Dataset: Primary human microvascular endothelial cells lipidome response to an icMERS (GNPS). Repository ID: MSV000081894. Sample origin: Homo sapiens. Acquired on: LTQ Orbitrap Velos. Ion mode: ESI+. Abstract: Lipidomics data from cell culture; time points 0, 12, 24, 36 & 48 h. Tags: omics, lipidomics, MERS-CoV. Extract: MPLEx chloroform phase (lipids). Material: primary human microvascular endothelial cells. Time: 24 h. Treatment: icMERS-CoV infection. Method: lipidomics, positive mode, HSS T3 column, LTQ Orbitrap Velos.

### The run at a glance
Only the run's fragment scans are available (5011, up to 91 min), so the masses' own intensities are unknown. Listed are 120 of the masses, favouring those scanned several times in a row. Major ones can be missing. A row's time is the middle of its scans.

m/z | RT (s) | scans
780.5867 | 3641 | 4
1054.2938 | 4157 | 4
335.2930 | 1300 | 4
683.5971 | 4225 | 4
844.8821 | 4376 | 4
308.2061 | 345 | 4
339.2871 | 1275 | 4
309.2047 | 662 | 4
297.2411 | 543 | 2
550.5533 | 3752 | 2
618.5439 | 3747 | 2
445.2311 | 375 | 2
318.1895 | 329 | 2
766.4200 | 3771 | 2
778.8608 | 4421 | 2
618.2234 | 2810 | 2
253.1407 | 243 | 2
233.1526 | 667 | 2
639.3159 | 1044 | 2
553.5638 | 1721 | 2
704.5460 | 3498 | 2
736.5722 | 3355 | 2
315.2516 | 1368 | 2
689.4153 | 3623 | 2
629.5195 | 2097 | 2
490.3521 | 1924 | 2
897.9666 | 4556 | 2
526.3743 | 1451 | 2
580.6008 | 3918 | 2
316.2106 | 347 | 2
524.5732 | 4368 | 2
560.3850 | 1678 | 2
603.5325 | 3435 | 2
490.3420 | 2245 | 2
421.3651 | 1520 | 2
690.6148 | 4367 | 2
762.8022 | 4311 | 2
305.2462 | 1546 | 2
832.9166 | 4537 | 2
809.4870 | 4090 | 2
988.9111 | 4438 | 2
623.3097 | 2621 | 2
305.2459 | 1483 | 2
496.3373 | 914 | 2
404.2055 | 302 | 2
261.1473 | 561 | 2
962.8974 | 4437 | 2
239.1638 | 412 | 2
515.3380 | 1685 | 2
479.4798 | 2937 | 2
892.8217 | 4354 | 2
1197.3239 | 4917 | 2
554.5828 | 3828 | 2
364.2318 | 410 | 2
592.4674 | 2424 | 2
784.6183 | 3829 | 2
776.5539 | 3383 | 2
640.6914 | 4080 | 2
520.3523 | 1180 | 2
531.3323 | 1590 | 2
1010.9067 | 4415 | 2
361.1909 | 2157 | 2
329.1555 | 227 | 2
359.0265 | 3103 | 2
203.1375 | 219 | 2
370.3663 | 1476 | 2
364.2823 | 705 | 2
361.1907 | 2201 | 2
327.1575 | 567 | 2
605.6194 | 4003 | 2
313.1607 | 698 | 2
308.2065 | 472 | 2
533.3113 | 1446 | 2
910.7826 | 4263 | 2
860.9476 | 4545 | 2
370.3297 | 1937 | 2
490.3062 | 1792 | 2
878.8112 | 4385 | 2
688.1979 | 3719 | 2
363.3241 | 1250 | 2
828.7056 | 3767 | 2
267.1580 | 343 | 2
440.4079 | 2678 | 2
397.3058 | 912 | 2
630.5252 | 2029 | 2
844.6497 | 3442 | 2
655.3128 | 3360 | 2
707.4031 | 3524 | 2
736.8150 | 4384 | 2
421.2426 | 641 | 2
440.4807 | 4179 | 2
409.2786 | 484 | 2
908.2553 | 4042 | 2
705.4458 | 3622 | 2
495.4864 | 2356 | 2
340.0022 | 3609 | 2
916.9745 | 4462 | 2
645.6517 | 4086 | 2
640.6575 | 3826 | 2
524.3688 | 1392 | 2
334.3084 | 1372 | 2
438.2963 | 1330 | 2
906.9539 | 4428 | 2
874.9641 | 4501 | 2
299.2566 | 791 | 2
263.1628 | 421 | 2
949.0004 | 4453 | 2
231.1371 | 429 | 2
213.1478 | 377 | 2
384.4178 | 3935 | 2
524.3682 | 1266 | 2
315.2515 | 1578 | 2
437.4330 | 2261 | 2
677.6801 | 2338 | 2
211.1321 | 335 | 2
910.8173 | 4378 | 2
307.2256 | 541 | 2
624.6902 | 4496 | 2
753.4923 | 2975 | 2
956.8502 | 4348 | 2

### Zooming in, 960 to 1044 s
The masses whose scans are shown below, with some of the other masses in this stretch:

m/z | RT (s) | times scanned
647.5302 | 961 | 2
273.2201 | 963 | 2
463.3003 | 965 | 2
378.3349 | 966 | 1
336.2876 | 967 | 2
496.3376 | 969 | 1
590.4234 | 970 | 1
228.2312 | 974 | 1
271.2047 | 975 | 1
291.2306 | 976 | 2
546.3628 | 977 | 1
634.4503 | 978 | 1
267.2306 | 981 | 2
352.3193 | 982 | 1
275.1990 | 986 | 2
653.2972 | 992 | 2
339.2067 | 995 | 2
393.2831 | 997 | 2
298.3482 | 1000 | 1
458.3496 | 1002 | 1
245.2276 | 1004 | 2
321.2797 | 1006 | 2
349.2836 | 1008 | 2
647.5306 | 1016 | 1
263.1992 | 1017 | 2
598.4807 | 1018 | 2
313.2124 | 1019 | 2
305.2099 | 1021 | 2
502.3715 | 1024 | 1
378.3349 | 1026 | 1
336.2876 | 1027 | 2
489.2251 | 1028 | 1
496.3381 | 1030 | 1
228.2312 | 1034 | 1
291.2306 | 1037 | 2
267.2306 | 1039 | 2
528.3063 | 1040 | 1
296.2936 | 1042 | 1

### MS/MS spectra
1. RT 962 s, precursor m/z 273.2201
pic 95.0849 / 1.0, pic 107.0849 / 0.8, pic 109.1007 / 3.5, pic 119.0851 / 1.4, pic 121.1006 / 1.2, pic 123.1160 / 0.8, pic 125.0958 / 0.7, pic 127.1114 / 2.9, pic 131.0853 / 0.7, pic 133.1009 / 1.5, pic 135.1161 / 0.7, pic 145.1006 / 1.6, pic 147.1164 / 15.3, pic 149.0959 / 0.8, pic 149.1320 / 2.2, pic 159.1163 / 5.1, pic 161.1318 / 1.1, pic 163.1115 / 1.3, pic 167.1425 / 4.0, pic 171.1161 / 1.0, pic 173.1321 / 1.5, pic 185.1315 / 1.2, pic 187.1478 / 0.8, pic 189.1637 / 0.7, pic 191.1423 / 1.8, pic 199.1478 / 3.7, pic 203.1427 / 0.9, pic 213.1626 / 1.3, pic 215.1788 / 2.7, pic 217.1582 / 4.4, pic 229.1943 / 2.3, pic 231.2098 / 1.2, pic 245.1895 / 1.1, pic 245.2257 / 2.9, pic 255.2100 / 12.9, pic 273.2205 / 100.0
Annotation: Ion formula C19H29O+; adduct and structure open.
Peak formulas, by exact mass: 95.0849 C7H11+ | 107.0849 C8H11+ | 109.1007 C8H13+ | 119.0851 C9H11+ | 121.1006 C9H13+ | 123.1160 C9H15+ | 125.0958 C8H13O+ | 127.1114 C8H15O+ | 131.0853 C10H11+ | 133.1009 C10H13+ | 135.1161 C10H15+ | 145.1006 C11H13+ | 147.1164 C11H15+ | 149.0959 C10H13O+ | 149.1320 C11H17+ | 159.1163 C12H15+ | 161.1318 C12H17+ | 163.1115 C11H15O+ | 167.1425 C11H19O+ | 171.1161 C13H15+ | 173.1321 C13H17+ | 185.1315 C14H17+ (loss of C5H12O) | 187.1478 C14H19+ (loss of C5H10O) | 189.1637 C14H21+ (loss of C5H8O) | 191.1423 C13H19O+ (loss of C6H10) | 199.1478 C15H19+ (loss of C4H10O) | 203.1427 C14H19O+ (loss of C5H10) | 213.1626 C16H21+ (loss of C3H8O) | 215.1788 C16H23+ (loss of C3H6O) | 217.1582 C15H21O+ (loss of C4H8) | 229.1943 C17H25+ (loss of C2H4O) | 231.2098 C17H27+ (loss of C2H2O) | 245.1895 C17H25O+ (loss of C2H4) | 245.2257 C18H29+ (loss of CO) | 255.2100 C19H27+ (loss of H2O) | 273.2205 C19H29O+ (precursor)

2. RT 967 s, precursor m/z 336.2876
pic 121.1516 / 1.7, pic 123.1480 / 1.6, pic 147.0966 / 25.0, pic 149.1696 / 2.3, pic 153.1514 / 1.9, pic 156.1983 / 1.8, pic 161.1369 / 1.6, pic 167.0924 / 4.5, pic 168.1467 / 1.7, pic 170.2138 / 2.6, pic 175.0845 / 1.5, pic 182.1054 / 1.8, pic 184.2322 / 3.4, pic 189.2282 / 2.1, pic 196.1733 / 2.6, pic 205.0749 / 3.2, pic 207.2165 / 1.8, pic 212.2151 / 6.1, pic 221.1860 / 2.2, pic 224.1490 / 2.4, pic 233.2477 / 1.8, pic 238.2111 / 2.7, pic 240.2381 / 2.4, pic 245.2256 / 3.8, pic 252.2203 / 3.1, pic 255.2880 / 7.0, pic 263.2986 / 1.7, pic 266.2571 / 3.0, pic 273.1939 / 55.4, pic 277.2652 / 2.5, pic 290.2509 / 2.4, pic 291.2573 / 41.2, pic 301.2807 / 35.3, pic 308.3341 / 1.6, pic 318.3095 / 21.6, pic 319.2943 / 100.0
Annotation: Best ion formula, uncertain: C21H38NO2+. Much of the strong signal is not assigned to this ion.

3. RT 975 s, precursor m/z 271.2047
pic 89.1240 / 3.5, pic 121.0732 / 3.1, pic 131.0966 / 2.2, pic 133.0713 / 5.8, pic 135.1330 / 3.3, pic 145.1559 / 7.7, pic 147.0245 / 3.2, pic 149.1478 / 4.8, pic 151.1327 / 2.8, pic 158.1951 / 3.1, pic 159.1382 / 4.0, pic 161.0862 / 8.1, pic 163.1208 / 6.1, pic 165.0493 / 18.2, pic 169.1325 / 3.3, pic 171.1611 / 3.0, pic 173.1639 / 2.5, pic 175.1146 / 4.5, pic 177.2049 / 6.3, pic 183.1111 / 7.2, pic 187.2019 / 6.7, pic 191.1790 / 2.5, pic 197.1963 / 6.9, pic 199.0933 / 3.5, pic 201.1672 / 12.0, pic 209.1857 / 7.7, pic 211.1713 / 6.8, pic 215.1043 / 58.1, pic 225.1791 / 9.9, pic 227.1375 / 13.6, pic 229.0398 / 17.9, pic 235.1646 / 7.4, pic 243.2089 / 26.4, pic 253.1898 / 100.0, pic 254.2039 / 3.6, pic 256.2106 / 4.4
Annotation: Best ion formula, uncertain: C19H27O+. Another ion of the same compound would help confirm this. Much of the strong signal is not assigned to this ion.

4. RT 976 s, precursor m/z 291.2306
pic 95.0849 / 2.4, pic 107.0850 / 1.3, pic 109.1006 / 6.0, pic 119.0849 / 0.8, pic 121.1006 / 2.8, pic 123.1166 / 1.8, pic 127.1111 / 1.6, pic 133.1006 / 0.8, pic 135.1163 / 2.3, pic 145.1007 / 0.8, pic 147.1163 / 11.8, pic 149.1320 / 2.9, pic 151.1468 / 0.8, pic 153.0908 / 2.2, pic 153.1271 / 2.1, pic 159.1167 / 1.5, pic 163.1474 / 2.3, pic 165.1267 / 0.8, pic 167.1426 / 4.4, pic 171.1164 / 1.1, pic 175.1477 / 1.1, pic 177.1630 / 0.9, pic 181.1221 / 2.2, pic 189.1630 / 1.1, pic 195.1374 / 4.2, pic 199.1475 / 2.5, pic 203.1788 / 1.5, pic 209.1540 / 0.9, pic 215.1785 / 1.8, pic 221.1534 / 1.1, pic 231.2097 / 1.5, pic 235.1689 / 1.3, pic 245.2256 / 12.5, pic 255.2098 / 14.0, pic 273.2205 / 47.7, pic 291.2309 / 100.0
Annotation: Ion formula C19H31O2+; adduct and structure open.
Peak formulas, by exact mass: 95.0849 C7H11+ | 109.1006 C8H13+ | 121.1006 C9H13+ | 135.1163 C10H15+ | 147.1163 C11H15+ | 149.1320 C11H17+ | 153.0908 C9H13O2+ | 153.1271 C10H17O+ | 163.1474 C12H19+ | 167.1426 C11H19O+ | 181.1221 C11H17O2+ | 195.1374 C12H19O2+ (loss of C7H12) | 245.2256 C18H29+ (loss of CH2O2) | 255.2098 C19H27+ (loss of 2 H2O) | 273.2205 C19H29O+ (loss of H2O) | 291.2309 C19H31O2+ (precursor)

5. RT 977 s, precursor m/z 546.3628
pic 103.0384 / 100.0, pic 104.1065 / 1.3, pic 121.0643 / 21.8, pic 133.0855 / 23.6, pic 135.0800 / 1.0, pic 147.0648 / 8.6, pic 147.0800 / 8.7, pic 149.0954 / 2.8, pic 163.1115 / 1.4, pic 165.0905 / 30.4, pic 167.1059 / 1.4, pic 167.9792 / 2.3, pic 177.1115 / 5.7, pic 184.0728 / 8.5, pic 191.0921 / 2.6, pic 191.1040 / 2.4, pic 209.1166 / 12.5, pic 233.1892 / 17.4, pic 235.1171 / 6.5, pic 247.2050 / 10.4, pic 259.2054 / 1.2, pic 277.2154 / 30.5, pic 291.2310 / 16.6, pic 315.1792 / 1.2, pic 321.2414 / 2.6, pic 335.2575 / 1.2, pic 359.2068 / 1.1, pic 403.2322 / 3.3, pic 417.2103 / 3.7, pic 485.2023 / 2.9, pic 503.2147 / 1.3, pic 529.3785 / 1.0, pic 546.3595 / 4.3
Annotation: C28H52NO9+; most likely C28H48O9 as [M+NH4]+. No structure assigned. Likely class: Benzene and substituted derivatives.
Structure candidates for C28H48O9 [M+NH4]+, most likely first: CC(C)(C)CC(C)(C)c1ccc(OCCOCCOCCOCCOCCOCCOCC(=O)O)cc1 (in silico): 0.21 | something else: 0.79
Peak formulas, by exact mass: 103.0384 C4H7O3+ | 121.0643 C8H9O+ | 133.0855 C6H13O3+ | 147.0648 C6H11O4+ | 147.0800 C10H11O+ | 165.0905 C10H13O2+ | 177.1115 C8H17O4+ | 209.1166 C12H17O3+ | 233.1892 C16H25O+ | 235.1171 C10H19O6+ | 247.2050 C17H27O+ | 277.2154 C18H29O2+ | 291.2310 C19H31O2+ | 546.3595 C28H52NO9+ (precursor)

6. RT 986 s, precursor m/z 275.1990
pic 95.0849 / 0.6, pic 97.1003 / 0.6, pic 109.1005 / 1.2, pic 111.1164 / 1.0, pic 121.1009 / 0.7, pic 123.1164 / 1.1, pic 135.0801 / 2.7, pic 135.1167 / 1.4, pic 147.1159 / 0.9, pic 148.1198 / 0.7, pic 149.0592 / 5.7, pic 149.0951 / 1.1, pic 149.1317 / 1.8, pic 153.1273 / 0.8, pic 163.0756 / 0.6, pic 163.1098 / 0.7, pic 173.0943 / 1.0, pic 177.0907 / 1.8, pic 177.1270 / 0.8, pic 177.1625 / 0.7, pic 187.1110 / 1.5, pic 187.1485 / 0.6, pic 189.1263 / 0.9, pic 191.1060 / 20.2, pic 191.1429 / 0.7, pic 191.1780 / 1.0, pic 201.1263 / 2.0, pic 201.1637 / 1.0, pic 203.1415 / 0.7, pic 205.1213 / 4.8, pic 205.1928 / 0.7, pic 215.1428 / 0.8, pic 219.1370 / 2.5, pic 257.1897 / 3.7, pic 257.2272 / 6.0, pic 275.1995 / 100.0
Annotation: Ion formula C18H27O2+; adduct and structure open.
Peak formulas, by exact mass: 109.1005 C8H13+ | 111.1164 C8H15+ | 123.1164 C9H15+ | 135.0801 C9H11O+ | 135.1167 C10H15+ | 147.1159 C11H15+ | 149.0592 C9H9O2+ | 149.0951 C10H13O+ | 149.1317 C11H17+ | 177.0907 C11H13O2+ (loss of C7H14) | 187.1110 C13H15O+ (loss of C5H12O) | 189.1263 C13H17O+ (loss of C5H10O) | 191.1060 C12H15O2+ (loss of C6H12) | 191.1780 C14H23+ (loss of C4H4O2) | 201.1263 C14H17O+ (loss of C4H10O) | 201.1637 C15H21+ (loss of C3H6O2) | 205.1213 C13H17O2+ (loss of C5H10) | 215.1428 C15H19O+ (loss of C3H8O) | 219.1370 C14H19O2+ (loss of C4H8) | 257.1897 C18H25O+ (loss of H2O) | 275.1995 C18H27O2+ (precursor)

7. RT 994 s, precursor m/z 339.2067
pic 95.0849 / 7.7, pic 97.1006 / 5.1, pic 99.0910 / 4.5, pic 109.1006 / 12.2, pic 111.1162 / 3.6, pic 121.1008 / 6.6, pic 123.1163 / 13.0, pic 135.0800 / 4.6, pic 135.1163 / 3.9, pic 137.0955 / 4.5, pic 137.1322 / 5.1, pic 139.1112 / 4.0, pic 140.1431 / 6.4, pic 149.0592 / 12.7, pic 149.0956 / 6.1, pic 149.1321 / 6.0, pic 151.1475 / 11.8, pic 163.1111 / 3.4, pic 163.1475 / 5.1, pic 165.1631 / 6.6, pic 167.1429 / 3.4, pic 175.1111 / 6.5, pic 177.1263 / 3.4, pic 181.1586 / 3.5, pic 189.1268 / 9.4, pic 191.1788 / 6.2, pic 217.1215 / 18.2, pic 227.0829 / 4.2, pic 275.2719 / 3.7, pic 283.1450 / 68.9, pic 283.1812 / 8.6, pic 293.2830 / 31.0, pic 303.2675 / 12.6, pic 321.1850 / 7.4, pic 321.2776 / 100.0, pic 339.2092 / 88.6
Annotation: Mass differences fit C4H8 to 283.1450. Fragments with one fitting formula: 165.1631 C12H21+, 163.1475 C12H19+, 151.1475 C11H19+, 149.1321 C11H17+, 149.0956 C10H13O+, 140.1431 C9H18N+, 137.1322 C10H17+, 123.1163 C9H15+, 121.1008 C9H13+, 109.1006 C8H13+, 97.1006 C7H13+, 95.0849 C7H11+. No formula scored well. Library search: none.

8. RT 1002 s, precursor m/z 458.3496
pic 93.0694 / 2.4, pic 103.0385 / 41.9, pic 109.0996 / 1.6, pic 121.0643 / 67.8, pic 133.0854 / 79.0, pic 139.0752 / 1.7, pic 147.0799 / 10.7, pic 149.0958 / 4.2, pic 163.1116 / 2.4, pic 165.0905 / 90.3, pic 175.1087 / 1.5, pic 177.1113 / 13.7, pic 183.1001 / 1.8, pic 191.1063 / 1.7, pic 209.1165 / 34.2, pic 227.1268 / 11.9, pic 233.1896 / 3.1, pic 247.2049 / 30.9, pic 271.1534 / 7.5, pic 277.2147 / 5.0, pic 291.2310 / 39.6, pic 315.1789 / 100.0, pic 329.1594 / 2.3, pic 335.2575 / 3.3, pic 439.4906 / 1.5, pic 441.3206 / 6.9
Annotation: Fragments with one fitting formula: 133.0854 C6H13O3+, 121.0643 C8H9O+, 103.0385 C4H7O3+. Possible markers: 133.0854 (polyethylene glycol unit). No formula scored well. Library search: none.

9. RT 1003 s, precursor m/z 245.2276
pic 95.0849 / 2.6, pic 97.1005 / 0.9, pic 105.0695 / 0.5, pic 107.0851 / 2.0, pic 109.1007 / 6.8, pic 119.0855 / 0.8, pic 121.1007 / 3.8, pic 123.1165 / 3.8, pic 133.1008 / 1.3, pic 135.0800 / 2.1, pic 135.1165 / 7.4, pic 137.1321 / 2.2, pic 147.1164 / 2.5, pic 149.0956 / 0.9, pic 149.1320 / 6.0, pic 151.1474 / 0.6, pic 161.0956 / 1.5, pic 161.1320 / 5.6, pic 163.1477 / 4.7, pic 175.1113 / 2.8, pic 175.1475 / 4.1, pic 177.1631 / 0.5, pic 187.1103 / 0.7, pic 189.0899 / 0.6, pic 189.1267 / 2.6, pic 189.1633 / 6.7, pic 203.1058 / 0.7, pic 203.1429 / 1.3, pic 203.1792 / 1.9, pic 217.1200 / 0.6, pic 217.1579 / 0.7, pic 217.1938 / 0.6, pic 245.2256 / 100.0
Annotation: Possibly a dimer of the ion at 123.1165. Fragments with one fitting formula: 163.1477 C12H19+, 161.1320 C12H17+, 149.1320 C11H17+, 147.1164 C11H15+, 137.1321 C10H17+, 135.1165 C10H15+, 133.1008 C10H13+, 123.1165 C9H15+, 121.1007 C9H13+, 119.0855 C9H11+, 109.1007 C8H13+, 107.0851 C8H11+, 105.0695 C8H9+, 97.1005 C7H13+, 95.0849 C7H11+. No formula scored well. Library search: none.

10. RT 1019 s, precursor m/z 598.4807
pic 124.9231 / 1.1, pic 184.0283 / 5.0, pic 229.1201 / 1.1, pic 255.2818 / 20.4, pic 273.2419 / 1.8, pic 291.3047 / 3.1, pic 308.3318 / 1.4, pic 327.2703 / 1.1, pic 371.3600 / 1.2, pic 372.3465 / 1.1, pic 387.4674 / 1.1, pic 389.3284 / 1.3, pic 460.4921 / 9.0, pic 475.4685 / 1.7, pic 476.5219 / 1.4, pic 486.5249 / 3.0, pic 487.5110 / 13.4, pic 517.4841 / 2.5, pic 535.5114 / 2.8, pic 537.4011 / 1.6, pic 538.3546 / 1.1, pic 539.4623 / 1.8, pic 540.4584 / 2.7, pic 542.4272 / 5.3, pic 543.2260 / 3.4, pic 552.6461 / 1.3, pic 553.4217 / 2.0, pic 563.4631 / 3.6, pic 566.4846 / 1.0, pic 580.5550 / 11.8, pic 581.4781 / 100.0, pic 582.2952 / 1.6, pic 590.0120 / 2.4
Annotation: Best ion formula, uncertain: C38H64NO4+.
Peak formulas, by exact mass: 581.4781 C38H63NO3+•

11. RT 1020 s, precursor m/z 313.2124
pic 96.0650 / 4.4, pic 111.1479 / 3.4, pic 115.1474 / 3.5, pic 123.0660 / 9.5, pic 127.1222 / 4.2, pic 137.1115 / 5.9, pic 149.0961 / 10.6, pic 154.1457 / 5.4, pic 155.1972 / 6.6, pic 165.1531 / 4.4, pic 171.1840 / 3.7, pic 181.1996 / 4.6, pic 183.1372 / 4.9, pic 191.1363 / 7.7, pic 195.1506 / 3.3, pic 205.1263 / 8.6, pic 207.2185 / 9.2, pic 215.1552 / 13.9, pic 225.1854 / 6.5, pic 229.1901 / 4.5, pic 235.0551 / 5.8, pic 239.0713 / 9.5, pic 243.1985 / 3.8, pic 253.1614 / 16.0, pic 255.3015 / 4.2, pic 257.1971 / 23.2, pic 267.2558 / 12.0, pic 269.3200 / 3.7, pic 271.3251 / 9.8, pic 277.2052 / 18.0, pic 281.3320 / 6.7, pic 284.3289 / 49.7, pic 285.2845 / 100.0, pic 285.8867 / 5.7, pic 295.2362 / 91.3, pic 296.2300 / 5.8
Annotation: Ion formula C19H30NaO2+; adduct and structure open. Another ion of the same compound would help confirm this. Much of the strong signal is not assigned to this ion.

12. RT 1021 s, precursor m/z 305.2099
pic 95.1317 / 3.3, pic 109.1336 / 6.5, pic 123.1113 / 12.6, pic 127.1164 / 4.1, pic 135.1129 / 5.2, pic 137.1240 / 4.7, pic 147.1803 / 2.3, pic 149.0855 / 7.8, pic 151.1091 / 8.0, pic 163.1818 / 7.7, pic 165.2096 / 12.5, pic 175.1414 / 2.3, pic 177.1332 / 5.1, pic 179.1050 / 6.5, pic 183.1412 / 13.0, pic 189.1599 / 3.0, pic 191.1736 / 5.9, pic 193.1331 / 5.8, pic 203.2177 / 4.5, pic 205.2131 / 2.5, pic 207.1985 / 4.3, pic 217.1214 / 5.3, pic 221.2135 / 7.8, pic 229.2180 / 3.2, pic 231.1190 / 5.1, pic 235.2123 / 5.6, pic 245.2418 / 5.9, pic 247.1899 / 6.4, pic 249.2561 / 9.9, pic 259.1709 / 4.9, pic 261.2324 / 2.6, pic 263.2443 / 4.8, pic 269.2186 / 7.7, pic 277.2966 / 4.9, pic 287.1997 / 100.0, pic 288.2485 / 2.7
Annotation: Ion formula C19H29O3+; adduct and structure open.
Structure candidates for C19H28O3 [M+H]+, most likely first: 11-Ketoandrosterone, CC12CC(=O)C3C(CCC4CC(O)CCC43C)C1CCC2=O: 0.25 | something else: 0.75
Peak formulas, by exact mass: 217.1214 C14H17O2+ (loss of C5H12O) | 287.1997 C19H27O2+ (loss of H2O)

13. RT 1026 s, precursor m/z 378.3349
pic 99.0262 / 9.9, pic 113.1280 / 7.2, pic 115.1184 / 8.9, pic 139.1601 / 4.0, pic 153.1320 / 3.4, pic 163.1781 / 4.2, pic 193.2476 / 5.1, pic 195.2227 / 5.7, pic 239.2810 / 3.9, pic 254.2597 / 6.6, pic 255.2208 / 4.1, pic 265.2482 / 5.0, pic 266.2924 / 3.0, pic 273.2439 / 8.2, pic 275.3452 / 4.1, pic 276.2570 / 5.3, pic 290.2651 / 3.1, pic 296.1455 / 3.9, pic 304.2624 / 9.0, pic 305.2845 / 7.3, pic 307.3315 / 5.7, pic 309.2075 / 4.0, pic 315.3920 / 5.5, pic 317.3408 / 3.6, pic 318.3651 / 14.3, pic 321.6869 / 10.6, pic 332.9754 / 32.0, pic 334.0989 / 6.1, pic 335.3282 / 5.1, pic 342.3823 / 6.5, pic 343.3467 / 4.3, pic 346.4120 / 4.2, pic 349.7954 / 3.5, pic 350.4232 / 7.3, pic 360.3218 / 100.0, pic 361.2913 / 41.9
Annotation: Best ion formula, uncertain: C24H44NO2+.

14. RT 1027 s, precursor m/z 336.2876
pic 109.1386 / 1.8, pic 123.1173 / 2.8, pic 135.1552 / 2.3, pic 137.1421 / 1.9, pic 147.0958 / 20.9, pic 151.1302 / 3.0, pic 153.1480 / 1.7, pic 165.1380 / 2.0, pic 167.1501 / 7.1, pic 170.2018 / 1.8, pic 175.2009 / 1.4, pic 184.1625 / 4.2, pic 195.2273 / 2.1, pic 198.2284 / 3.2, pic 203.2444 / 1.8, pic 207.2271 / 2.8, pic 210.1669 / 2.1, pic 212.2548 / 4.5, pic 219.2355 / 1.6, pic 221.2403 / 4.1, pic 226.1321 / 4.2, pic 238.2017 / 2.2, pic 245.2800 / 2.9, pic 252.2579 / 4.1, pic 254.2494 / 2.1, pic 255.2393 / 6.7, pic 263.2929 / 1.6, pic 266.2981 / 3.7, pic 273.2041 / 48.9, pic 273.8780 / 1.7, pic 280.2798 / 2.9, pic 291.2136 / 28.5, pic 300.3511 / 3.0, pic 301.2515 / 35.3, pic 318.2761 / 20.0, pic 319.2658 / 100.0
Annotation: Best ion formula, uncertain: C21H38NO2+.

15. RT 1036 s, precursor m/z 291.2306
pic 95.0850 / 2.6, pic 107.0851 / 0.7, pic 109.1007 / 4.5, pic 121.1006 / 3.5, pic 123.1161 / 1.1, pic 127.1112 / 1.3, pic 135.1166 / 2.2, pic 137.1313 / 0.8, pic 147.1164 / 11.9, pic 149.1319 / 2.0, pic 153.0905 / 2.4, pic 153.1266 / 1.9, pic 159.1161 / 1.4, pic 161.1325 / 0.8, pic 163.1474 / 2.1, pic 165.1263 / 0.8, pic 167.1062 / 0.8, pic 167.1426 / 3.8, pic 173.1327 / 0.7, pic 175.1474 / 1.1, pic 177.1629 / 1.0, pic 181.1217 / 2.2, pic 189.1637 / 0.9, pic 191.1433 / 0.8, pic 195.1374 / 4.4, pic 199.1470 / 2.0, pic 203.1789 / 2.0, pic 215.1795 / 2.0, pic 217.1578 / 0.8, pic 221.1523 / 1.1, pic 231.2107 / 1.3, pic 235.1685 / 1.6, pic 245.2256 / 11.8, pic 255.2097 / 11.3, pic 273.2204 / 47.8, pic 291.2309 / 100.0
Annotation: C19H31O2+; most likely C19H30O2 as [M+H]+. No structure assigned.
Peak formulas, by exact mass: 95.0850 C7H11+ | 109.1007 C8H13+ | 121.1006 C9H13+ | 135.1166 C10H15+ | 147.1164 C11H15+ | 149.1319 C11H17+ | 153.0905 C9H13O2+ | 163.1474 C12H19+ | 167.1426 C11H19O+ | 181.1217 C11H17O2+ | 195.1374 C12H19O2+ (loss of C7H12) | 203.1789 C15H23+ (loss of C4H8O2) | 215.1795 C16H23+ (loss of C3H8O2) | 245.2256 C18H29+ (loss of CH2O2) | 255.2097 C19H27+ (loss of 2 H2O) | 273.2204 C19H29O+ (loss of H2O) | 291.2309 C19H31O2+ (precursor)

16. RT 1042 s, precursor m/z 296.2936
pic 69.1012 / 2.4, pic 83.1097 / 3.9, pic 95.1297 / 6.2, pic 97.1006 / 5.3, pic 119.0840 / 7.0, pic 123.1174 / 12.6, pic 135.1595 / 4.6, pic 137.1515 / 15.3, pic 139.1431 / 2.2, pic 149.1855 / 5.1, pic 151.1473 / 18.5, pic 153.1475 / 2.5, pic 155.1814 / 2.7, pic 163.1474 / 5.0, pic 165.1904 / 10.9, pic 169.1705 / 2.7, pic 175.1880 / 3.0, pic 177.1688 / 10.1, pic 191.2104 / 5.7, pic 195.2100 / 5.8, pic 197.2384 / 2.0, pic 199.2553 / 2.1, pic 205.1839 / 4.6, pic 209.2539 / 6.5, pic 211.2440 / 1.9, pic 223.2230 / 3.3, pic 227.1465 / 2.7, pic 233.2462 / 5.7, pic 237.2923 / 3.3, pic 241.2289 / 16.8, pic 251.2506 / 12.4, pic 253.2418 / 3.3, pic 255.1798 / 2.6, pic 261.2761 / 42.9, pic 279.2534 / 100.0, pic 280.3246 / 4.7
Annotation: Best ion formula, uncertain: C19H38NO+.

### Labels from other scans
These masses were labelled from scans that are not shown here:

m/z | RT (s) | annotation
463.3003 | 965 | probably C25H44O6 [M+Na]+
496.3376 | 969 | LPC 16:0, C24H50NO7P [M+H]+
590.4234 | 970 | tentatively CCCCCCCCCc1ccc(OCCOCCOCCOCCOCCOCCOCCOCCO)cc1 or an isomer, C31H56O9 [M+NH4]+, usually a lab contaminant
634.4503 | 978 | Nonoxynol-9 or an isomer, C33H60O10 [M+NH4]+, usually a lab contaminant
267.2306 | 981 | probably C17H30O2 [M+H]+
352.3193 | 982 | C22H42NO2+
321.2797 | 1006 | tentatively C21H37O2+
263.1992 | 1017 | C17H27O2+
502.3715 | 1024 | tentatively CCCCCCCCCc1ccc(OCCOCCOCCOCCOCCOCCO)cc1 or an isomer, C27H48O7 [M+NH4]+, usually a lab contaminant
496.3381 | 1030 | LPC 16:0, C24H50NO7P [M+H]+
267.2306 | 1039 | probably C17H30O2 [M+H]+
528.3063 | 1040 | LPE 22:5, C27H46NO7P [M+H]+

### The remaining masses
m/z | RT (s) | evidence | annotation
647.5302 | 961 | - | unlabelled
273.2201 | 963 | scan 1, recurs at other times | C19H29O+ (perhaps background, or a peak's tail)
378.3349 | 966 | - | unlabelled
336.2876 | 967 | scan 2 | tentatively C21H38NO2+ (the spectrum may be mixed)
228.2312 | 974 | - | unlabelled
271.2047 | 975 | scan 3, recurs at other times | tentatively C19H27O+ (the spectrum may be mixed) (perhaps background, or a peak's tail)
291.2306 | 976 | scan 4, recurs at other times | C19H31O2+ (perhaps background, or a peak's tail)
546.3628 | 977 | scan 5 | probably C28H48O9 [M+NH4]+
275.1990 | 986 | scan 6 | C18H27O2+
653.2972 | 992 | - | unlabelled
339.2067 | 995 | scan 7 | unlabelled
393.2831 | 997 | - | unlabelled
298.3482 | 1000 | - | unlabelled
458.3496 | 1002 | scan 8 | unlabelled
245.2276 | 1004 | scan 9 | unlabelled
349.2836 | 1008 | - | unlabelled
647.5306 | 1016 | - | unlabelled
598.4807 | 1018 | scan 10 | tentatively C38H64NO4+
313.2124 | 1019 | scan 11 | probably C19H30NaO2+ (the spectrum may be mixed)
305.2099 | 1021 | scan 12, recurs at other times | C19H29O3+ (perhaps background, or a peak's tail)
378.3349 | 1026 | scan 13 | tentatively C24H44NO2+
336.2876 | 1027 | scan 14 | tentatively C21H38NO2+
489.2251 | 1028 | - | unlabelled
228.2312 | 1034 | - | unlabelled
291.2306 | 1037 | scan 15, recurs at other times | probably C19H30O2 [M+H]+ (perhaps background, or a peak's tail)
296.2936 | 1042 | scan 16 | tentatively C19H38NO+